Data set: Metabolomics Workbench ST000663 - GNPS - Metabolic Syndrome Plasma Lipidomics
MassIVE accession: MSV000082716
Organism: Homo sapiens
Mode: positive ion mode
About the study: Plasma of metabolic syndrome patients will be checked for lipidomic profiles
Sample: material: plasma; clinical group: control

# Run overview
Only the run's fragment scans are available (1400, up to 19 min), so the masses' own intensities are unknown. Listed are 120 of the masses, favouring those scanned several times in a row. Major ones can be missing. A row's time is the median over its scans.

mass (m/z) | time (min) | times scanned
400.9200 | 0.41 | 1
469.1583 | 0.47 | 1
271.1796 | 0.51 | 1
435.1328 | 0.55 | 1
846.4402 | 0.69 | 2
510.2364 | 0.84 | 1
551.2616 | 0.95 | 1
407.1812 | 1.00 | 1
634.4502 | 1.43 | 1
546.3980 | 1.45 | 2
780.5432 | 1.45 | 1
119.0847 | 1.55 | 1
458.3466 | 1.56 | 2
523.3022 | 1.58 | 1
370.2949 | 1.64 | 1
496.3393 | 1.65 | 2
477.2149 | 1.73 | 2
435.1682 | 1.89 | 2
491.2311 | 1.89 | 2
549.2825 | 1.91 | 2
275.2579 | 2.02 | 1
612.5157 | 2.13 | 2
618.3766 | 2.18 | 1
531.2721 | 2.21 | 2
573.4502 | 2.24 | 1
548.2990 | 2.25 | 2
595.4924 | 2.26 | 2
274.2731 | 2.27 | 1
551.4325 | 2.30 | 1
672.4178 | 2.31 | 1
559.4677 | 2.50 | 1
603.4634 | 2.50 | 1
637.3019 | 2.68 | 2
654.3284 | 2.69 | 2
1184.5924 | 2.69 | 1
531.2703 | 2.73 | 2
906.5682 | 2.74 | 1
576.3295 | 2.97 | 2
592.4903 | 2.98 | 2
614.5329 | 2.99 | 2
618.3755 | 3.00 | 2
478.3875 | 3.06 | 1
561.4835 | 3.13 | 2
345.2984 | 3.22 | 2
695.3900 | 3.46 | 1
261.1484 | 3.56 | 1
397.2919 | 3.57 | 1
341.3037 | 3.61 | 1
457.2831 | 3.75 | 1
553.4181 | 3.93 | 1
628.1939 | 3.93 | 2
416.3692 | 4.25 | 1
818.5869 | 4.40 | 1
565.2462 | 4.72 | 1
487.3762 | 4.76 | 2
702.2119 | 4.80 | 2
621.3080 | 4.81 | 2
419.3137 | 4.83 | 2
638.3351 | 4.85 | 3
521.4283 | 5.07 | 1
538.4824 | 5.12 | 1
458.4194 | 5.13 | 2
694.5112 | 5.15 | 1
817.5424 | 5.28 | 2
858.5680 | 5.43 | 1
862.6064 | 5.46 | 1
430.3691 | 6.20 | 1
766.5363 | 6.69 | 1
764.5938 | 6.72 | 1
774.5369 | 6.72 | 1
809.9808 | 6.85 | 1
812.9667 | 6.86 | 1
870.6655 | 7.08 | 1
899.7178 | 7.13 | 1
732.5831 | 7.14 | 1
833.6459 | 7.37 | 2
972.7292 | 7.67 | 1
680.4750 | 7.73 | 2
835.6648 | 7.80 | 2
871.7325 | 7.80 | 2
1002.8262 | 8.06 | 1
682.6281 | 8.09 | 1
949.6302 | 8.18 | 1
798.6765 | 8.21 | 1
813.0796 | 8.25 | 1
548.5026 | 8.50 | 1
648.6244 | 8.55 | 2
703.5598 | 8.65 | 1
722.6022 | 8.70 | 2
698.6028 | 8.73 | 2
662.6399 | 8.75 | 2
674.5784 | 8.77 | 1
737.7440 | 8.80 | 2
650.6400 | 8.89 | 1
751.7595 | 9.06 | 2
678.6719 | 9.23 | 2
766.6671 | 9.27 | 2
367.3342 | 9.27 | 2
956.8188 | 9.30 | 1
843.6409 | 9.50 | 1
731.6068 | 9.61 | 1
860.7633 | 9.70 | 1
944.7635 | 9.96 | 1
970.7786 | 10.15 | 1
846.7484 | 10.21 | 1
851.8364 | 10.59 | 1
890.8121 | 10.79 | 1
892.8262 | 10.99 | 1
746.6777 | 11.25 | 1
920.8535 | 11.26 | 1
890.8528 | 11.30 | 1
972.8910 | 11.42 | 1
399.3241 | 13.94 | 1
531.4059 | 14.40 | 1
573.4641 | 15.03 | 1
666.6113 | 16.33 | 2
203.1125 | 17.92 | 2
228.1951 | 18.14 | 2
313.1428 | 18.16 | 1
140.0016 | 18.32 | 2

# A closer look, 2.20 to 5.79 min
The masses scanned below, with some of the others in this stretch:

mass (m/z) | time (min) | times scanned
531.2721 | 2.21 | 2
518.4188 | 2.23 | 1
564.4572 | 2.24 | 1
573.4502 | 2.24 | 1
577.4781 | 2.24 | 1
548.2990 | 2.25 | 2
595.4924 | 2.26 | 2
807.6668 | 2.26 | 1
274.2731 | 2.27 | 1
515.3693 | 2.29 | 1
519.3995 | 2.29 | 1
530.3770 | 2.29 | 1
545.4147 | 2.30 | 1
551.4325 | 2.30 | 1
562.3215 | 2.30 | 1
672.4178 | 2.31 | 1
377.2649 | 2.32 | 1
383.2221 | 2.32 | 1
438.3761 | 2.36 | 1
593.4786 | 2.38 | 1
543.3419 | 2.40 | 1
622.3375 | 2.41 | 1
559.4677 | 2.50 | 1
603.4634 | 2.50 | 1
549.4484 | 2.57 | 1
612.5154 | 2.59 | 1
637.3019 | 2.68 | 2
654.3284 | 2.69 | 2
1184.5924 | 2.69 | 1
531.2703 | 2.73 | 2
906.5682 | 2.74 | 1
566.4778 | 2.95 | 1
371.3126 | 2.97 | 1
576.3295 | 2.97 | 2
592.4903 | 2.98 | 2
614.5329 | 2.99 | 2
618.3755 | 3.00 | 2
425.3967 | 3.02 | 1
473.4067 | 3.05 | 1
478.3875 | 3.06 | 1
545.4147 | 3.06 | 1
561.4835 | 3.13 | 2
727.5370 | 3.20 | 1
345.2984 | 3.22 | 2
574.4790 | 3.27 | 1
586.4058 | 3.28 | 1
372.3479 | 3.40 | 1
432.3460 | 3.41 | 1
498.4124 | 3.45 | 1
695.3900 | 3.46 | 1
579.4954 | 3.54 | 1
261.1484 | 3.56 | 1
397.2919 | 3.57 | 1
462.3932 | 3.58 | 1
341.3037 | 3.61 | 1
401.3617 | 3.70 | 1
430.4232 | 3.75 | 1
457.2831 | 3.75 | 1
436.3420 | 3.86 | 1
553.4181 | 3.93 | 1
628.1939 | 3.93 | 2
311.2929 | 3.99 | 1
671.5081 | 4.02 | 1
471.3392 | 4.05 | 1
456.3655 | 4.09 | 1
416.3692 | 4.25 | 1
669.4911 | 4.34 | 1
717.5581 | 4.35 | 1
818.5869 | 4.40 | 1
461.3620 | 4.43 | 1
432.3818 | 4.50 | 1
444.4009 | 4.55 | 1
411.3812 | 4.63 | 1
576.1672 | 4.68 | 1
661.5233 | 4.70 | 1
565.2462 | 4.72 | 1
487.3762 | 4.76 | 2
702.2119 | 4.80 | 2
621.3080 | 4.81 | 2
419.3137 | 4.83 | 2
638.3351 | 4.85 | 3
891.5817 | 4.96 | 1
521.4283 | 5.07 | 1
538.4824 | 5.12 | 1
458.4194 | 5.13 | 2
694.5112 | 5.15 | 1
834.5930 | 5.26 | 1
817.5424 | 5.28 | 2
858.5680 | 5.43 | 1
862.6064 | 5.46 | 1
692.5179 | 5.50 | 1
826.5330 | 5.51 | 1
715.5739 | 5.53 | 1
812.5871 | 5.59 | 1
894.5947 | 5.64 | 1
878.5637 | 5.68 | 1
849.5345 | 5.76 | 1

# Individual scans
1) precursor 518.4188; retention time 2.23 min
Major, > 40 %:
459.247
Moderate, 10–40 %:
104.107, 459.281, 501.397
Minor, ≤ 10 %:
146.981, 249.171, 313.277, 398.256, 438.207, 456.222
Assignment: Mass differences fit NH3 to 501.397. By mass alone: 104.107 C5H14NO+.

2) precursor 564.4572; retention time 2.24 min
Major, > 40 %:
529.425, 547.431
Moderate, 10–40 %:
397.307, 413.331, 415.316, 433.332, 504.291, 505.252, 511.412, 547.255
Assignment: Mass differences fit NH3 to 547.431, H2O + NH3 to 529.425.

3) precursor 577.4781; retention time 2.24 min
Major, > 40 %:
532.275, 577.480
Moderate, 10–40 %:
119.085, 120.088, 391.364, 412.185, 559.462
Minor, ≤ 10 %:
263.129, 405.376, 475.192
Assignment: Ion formula probably C36H65O5+. A better scan would help confirm this.

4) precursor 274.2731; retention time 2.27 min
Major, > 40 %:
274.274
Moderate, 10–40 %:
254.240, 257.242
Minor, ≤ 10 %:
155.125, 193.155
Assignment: Ion formula C16H36NO2+; adduct and structure open.

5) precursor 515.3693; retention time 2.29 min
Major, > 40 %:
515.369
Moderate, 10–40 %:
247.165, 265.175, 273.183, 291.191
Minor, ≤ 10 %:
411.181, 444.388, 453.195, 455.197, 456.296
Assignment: Ion formula probably C30H52NaO5+. A better scan would help confirm this.

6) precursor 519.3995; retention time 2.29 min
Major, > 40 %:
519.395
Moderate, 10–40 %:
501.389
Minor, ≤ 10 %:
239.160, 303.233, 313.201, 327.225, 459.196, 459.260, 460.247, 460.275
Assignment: Not annotated.

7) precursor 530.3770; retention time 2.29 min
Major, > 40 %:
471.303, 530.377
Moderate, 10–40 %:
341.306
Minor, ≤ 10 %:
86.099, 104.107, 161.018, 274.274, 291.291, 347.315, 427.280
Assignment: By mass alone: 104.107 C5H14NO+. Candidate ion formulas, none certain: C27H52N3O7+ 0.14.

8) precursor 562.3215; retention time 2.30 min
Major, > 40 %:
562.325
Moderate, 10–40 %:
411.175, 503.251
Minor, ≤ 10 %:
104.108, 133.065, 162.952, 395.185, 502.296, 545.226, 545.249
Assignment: Mass differences fit C3H9N to 503.251. By mass alone: 104.108 C5H14NO+.

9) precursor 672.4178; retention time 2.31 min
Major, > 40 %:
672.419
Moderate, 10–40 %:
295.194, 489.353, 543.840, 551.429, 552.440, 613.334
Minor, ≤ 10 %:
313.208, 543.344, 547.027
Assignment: Ion formula probably C33H64NNaO9P+. A better scan would help confirm this. Estimated probability 0.70.
Peak assignments:
  295.194 = C20H25NO+•
  551.429 = C31H60NaO6+ loss of C2H4NO3P
  552.440 = C29H63NO6P+ loss of C4HNaO3
  672.419 = C33H64NNaO9P+ (precursor)

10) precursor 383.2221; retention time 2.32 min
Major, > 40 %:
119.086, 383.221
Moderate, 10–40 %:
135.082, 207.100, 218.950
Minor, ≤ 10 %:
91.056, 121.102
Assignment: By mass alone: 121.102 C9H13+, 119.086 C9H11+.

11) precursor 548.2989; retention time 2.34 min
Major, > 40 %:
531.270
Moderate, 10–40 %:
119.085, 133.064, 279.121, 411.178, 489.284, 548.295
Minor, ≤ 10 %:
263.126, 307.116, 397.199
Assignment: Ion C33H42NO6+, likely [M+NH4]+ of C33H38O6; structure open.

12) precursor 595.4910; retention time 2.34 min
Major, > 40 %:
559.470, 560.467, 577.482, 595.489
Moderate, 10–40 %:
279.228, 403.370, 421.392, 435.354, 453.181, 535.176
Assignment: Ion C36H67O6+, likely [M+H]+ of C36H66O6; structure open. A better scan would help confirm this. Estimated probability 0.72.
Peak assignments:
  559.470 = C36H63O4+ loss of 2 H2O
  577.482 = C36H65O5+ loss of H2O
  595.489 = C36H67O6+ (precursor)

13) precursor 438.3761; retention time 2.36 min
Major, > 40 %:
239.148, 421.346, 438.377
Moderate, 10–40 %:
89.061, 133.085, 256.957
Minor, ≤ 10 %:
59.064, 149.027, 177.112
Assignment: Ion C23H52NO6+, likely [M+NH4]+ of C23H48O6; structure open. Estimated probability 0.97.
Candidates for C23H48O6 [M+NH4]+, with the chance of each:
  2-[2-[2-[2-(2-tridecoxyethoxy)ethoxy]ethoxy]ethoxy]ethanol, CCCCCCCCCCCCCOCCOCCOCCOCCOCCO: 0.19
  CCCCCCCCCCCC(C)OCCOCCOCCOCCOCCO (in silico): 0.08
  CC(C)CC(C)CCCC(C)CCOCCOCCOCCOCCOCCO: 0.03
  none of these: 0.70
Peak assignments:
  239.148 = C10H23O6+ loss of C13H29N
  438.377 = C23H52NO6+ (precursor)

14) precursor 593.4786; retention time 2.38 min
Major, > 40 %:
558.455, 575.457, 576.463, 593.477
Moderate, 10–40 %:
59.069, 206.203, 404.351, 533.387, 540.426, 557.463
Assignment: Ion formula probably C36H65O6+. A better scan would help confirm this.

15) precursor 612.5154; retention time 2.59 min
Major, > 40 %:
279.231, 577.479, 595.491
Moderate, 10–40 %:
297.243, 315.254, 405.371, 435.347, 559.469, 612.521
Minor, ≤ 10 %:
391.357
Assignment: Ion C36H70NO6+, likely [M+NH4]+ of C36H66O6; structure open. Estimated probability 0.85.
Peak assignments:
  279.231 = C18H31O2+
  297.243 = C18H33O3+
  315.254 = C18H35O4+
  391.357 = C26H47O2+
  405.371 = C27H49O2+
  559.469 = C36H63O4+ loss of 2 H2O + NH3
  577.479 = C36H65O5+ loss of H2O + NH3
  595.491 = C36H67O6+ loss of NH3
  612.521 = C36H70NO6+ (precursor)

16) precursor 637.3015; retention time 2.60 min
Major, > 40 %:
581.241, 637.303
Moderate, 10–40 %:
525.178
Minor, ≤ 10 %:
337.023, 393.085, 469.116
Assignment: Ion formula probably C33H51O8P2+. This ion alone may not settle the call. Estimated probability 0.76.
Peak assignments:
  337.023 = C11H15O8P2+
  393.085 = C15H23O8P2+
  469.116 = C21H27O8P2+ loss of C12H24
  525.178 = C25H35O8P2+ loss of C8H16
  581.241 = C29H43O8P2+ loss of C4H8
  637.303 = C33H51O8P2+ (precursor)

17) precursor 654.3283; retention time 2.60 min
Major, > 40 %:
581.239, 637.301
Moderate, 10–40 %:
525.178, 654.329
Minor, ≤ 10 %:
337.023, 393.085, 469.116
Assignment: [M+NH4]+ of C33H50O8P2; best candidate, uncertain: CC(C)(C)c1ccc(OP2(=O)OCC3(CO2)COP(=O)(Oc2ccc(C(C)(C)C)cc2C(C)(C)C)OC3)c(C(C)(C)C)c1. Estimated probability 0.63.
Candidates for C33H50O8P2 [M+NH4]+, with the chance of each:
  CC(C)(C)c1ccc(OP2(=O)OCC3(CO2)COP(=O)(Oc2ccc(C(C)(C)C)cc2C(C)(C)C)OC3)c(C(C)(C)C)c1: 0.63
  none of these: 0.37
Peak assignments:
  337.023 = C11H15O8P2+
  393.085 = C15H23O8P2+
  525.178 = C25H35O8P2+ loss of C8H19N
  581.239 = C29H43O8P2+ loss of C4H11N
  637.301 = C33H51O8P2+ loss of NH3
  654.329 = C33H54NO8P2+ (precursor)

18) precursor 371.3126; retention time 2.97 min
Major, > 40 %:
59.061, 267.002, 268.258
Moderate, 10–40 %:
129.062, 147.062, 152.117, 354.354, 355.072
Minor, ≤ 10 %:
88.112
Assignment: Reads as siloxane background ion. A better scan would help confirm this. Estimated probability 0.93.

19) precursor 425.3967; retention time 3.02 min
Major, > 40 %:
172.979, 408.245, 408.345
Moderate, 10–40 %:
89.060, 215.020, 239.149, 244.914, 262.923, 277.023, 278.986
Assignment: Ion formula probably C27H53O3+. This ion alone may not settle the call.

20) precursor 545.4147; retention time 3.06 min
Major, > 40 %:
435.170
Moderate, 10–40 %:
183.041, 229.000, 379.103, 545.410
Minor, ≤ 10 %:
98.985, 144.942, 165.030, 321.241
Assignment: Ion formula probably C32H58NaO5+. This ion alone may not settle the call. Some main peaks are unassigned, so the spectrum may be mixed.

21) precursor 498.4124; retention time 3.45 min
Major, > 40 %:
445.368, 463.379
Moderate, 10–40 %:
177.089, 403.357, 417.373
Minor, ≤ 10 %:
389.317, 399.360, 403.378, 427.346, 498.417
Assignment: Ion C29H56NO5+, likely [M+NH4]+ of C29H52O5; structure open. Estimated probability 0.96.
Peak assignments:
  399.360 = C28H47O+
  403.357 = C27H47O2+
  417.373 = C28H49O2+
  445.368 = C29H49O3+ loss of 2 H2O + NH3
  463.379 = C29H51O4+ loss of H2O + NH3
  498.417 = C29H56NO5+ (precursor)

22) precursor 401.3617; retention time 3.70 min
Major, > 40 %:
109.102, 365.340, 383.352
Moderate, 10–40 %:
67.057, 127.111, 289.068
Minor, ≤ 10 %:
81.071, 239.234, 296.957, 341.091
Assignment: Ion C24H49O4+, likely [M+H]+ of C24H48O4; structure open. Estimated probability 0.97.
Peak assignments:
  81.071 = C6H9+
  109.102 = C8H13+
  127.111 = C8H15O+
  365.340 = C24H45O2+ loss of 2 H2O
  383.352 = C24H47O3+ loss of H2O

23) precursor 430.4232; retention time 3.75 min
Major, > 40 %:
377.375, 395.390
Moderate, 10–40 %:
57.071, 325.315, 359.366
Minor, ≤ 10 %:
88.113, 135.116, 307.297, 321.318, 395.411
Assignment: Ion C26H56NO3+, likely [M+NH4]+ of C26H52O3; structure open. Estimated probability 0.94.
Candidates for C26H52O3 [M+NH4]+, with the chance of each:
  16-hydroxyhexacosanoic acid, CCCCCCCCCCC(O)CCCCCCCCCCCCCCC(=O)O: 0.05
  17-hydroxyhexacosanoic acid, CCCCCCCCCC(O)CCCCCCCCCCCCCCCC(=O)O: 0.04
  15-hydroxyhexacosanoic acid, CCCCCCCCCCCC(O)CCCCCCCCCCCCCC(=O)O: 0.04
  14-hydroxyhexacosanoic acid, CCCCCCCCCCCCC(O)CCCCCCCCCCCCC(=O)O: 0.04
  20-hydroxyhexacosanoic acid, CCCCCCC(O)CCCCCCCCCCCCCCCCCCC(=O)O: 0.04
  none of these: 0.79
Peak assignments:
  57.071 = C4H9+
  135.116 = C10H15+
  359.366 = C26H47+
  377.375 = C26H49O+ loss of 2 H2O + NH3
  395.390 = C26H51O2+ loss of H2O + NH3

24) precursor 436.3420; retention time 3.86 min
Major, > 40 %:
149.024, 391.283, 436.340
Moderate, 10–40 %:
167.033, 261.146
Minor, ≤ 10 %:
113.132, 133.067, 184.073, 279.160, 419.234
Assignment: Ion C26H46NO4+, likely [M+NH4]+ of C26H42O4; structure open. Estimated probability 0.92. Class: Benzene and substituted derivatives.
Peak assignments:
  113.132 = C8H17+
  149.024 = C8H5O3+
  167.033 = C8H7O4+
  279.160 = C16H23O4+ loss of C10H23N
  391.283 = C24H39O4+ loss of C2H7N
  436.340 = C26H46NO4+ (precursor)

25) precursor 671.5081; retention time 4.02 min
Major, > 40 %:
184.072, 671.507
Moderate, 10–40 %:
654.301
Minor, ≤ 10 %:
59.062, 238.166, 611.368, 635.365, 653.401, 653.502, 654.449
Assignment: Level 3: SM 32:3;O2 | C37H71N2O6P | [M+H]+.
Peak assignments:
  653.502 = C37H70N2O5P+ loss of H2O
  671.507 = C37H72N2O6P+ (precursor)

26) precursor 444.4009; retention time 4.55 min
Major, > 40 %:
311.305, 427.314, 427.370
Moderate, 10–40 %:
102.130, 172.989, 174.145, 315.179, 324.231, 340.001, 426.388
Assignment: Unassigned.

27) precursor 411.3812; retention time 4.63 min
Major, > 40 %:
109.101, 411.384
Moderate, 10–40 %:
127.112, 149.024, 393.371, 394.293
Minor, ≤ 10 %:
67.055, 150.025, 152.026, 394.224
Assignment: Ion formula C26H51O3+; adduct and structure open. Estimated probability 1.00.
Peak assignments:
  67.055 = C5H7+
  109.101 = C8H13+
  127.112 = C8H15O+
  393.371 = C26H49O2+ loss of H2O
  411.384 = C26H51O3+ (precursor)

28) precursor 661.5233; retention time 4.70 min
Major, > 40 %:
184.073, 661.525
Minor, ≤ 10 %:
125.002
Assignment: Ion C36H74N2O6P+, likely [M+H]+ of C36H73N2O6P; structure open. Estimated probability 0.99.
Peak assignments:
  184.073 = C5H15NO4P+
  661.525 = C36H74N2O6P+ (precursor)

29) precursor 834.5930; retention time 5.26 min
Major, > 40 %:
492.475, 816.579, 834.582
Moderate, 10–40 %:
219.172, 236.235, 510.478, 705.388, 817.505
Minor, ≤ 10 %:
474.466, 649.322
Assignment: Ion C44H84NO13+, likely [M+H]+ of C44H83NO13; structure open. Estimated probability 0.93.
Peak assignments:
  474.466 = C32H60NO+
  492.475 = C32H62NO2+
  816.579 = C44H82NO12+ loss of H2O

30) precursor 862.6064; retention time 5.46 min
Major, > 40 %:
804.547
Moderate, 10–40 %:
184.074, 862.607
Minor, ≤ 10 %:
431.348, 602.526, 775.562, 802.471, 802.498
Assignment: Tentatively the lipid Hex2Cer 34:2;O2 (C46H85NO13, [M+H]+). The selected precursor is its M+2 isotope peak. Estimated probability 0.58.

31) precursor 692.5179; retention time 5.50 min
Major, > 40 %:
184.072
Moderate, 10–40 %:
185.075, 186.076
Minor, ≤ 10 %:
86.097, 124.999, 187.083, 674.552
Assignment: Fragments are those of a phosphatidylcholine. Mass fits PC 29:0, C37H74NO8P, as [M+H]+.
Peak assignments:
  124.999 = C2H6O4P+

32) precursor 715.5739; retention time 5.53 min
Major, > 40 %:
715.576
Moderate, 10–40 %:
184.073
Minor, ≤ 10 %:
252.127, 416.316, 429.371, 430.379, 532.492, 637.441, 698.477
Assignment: Level 3: SM 35:2;O2 | C40H79N2O6P | [M+H]+.
Peak assignments:
  184.073 = C5H15NO4P+
  715.576 = C40H80N2O6P+ (precursor)

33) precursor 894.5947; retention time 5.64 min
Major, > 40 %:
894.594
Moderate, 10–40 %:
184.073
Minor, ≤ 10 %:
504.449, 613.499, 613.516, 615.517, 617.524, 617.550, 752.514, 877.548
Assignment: Level 4: C53H85NO8P+.
Peak assignments:
  184.073 = C5H15NO4P+
  613.516 = C40H69O4+
  617.550 = C40H73O4+
  894.594 = C53H85NO8P+ (precursor)

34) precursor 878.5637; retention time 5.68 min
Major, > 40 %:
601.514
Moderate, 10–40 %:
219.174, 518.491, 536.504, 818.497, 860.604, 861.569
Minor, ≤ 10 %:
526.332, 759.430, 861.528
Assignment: Ion formula C45H85NO13P+; adduct and structure open. Estimated probability 0.92. Class: Glycerophospholipids.
Peak assignments:
  219.174 = C15H23O+
  518.491 = C34H64NO2+
  526.332 = C28H49NO6P+
  536.504 = C34H66NO3+
  818.497 = C42H75O13P+•
  861.569 = C45H84NO12P+•

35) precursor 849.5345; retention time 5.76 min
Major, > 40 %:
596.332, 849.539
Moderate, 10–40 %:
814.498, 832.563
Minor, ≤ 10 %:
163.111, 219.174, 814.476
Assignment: Ion formula probably C44H79N2NaO10P+. This ion alone may not settle the call. Estimated probability 0.66.
Peak assignments:
  219.174 = C15H23O+
  849.539 = C44H79N2NaO10P+ (precursor)

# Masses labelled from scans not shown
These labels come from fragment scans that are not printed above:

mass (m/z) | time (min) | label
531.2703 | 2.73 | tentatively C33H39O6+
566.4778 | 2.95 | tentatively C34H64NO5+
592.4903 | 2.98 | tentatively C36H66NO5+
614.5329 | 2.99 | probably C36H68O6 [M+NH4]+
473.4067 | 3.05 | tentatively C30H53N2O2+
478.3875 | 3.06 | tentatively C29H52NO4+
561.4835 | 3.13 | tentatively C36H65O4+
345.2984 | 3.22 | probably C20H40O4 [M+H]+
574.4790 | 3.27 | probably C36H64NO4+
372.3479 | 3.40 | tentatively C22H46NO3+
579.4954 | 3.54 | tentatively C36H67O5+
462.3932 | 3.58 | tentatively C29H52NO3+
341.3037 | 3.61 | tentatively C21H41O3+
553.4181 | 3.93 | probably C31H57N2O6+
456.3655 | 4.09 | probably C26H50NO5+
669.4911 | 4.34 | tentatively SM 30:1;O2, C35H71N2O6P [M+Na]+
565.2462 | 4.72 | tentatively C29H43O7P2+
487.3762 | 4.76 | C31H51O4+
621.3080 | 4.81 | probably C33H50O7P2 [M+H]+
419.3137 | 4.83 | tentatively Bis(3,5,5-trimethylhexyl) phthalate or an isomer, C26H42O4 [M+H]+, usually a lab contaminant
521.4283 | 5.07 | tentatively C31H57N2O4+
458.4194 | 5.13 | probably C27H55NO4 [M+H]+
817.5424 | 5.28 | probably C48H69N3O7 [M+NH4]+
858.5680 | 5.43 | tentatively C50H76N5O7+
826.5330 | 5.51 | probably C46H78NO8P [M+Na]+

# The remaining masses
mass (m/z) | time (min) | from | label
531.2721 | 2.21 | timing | probably [M+H]+ of the molecule that gives 548.2990 (C33H38O6)
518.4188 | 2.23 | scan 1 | unassigned
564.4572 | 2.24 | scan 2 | unassigned
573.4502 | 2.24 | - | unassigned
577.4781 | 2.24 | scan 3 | tentatively C36H65O5+
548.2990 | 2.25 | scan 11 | probably C33H38O6 [M+NH4]+
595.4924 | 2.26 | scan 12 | probably C36H66O6 [M+H]+
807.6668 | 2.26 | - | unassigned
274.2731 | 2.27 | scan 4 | probably C16H36NO2+
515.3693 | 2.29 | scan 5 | tentatively C30H52NaO5+
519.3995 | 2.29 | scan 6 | unassigned
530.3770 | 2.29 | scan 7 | unassigned
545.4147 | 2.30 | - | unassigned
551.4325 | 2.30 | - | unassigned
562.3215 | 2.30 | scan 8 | unassigned
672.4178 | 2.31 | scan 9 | tentatively C33H64NNaO9P+
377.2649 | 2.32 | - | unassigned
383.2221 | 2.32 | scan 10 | unassigned
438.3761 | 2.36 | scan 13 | probably C23H48O6 [M+NH4]+
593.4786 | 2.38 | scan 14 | tentatively C36H65O6+
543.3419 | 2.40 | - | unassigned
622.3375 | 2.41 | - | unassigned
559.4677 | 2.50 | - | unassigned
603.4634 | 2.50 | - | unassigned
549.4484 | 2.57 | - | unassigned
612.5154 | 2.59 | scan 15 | probably C36H66O6 [M+NH4]+
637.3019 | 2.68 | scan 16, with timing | probably [M+H]+ of the molecule that gives 654.3284 (C33H50O8P2), usually a lab contaminant
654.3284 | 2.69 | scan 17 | tentatively CC(C)(C)c1ccc(OP2(=O)OCC3(CO2)COP(=O)(Oc2ccc(C(C)(C)C)cc2C(C)(C)C)OC3)c(C(C)(C)C)c1, C33H50O8P2 [M+NH4]+, usually a lab contaminant
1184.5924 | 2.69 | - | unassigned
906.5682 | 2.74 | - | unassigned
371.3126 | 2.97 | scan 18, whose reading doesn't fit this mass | unassigned
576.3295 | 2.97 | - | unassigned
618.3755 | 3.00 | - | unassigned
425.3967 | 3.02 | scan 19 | tentatively C27H53O3+
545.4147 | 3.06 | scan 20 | tentatively C32H58NaO5+ (the spectrum may be mixed)
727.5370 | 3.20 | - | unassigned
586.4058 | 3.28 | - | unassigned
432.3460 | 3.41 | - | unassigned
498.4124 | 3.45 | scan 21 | probably C29H52O5 [M+NH4]+
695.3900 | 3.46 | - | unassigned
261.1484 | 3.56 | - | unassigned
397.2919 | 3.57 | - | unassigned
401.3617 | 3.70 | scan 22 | probably C24H48O4 [M+H]+
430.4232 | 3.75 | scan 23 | probably C26H52O3 [M+NH4]+
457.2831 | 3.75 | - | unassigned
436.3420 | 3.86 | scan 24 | probably C26H42O4 [M+NH4]+
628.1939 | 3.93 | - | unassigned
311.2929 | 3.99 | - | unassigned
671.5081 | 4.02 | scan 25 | SM 32:3;O2, C37H71N2O6P [M+H]+
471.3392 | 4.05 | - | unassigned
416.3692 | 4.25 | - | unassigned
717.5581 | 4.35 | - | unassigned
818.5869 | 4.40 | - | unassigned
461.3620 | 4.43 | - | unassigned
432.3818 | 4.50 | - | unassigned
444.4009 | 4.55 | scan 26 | unassigned
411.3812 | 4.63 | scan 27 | C26H51O3+
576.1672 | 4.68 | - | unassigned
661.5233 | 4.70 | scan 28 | probably C36H73N2O6P [M+H]+
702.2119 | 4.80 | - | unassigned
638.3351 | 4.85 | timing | probably [M+NH4]+ of the molecule that gives 621.3080 (C33H50O7P2)
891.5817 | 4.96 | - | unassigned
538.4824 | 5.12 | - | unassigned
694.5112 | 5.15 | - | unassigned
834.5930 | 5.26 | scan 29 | probably C44H83NO13 [M+H]+
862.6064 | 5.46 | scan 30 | perhaps an isotope peak of C46H86NO13+
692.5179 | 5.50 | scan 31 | PC 29:0, C37H74NO8P [M+H]+
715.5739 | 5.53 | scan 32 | SM 35:2;O2, C40H79N2O6P [M+H]+
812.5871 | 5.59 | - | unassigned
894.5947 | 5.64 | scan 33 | C53H85NO8P+
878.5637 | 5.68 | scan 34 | C45H85NO13P+
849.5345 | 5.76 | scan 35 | tentatively C44H79N2NaO10P+

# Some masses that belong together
- At 2.25 min, 2 masses probably come from one molecule, C33H38O6: 548.2990 [M+NH4]+ and 531.2721 [M+H]+.
- At 2.69 min, 2 masses probably come from one molecule, tentatively CC(C)(C)c1ccc(OP2(=O)OCC3(CO2)COP(=O)(Oc2ccc(C(C)(C)C)cc2C(C)(C)C)OC3)c(C(C)(C)C)c1 (C33H50O8P2), usually a lab contaminant: 654.3284 [M+NH4]+ and 637.3019 [M+H]+.
- At 4.81 min, 2 masses probably come from one molecule, C33H50O7P2: 621.3080 [M+H]+ and 638.3351 [M+NH4]+.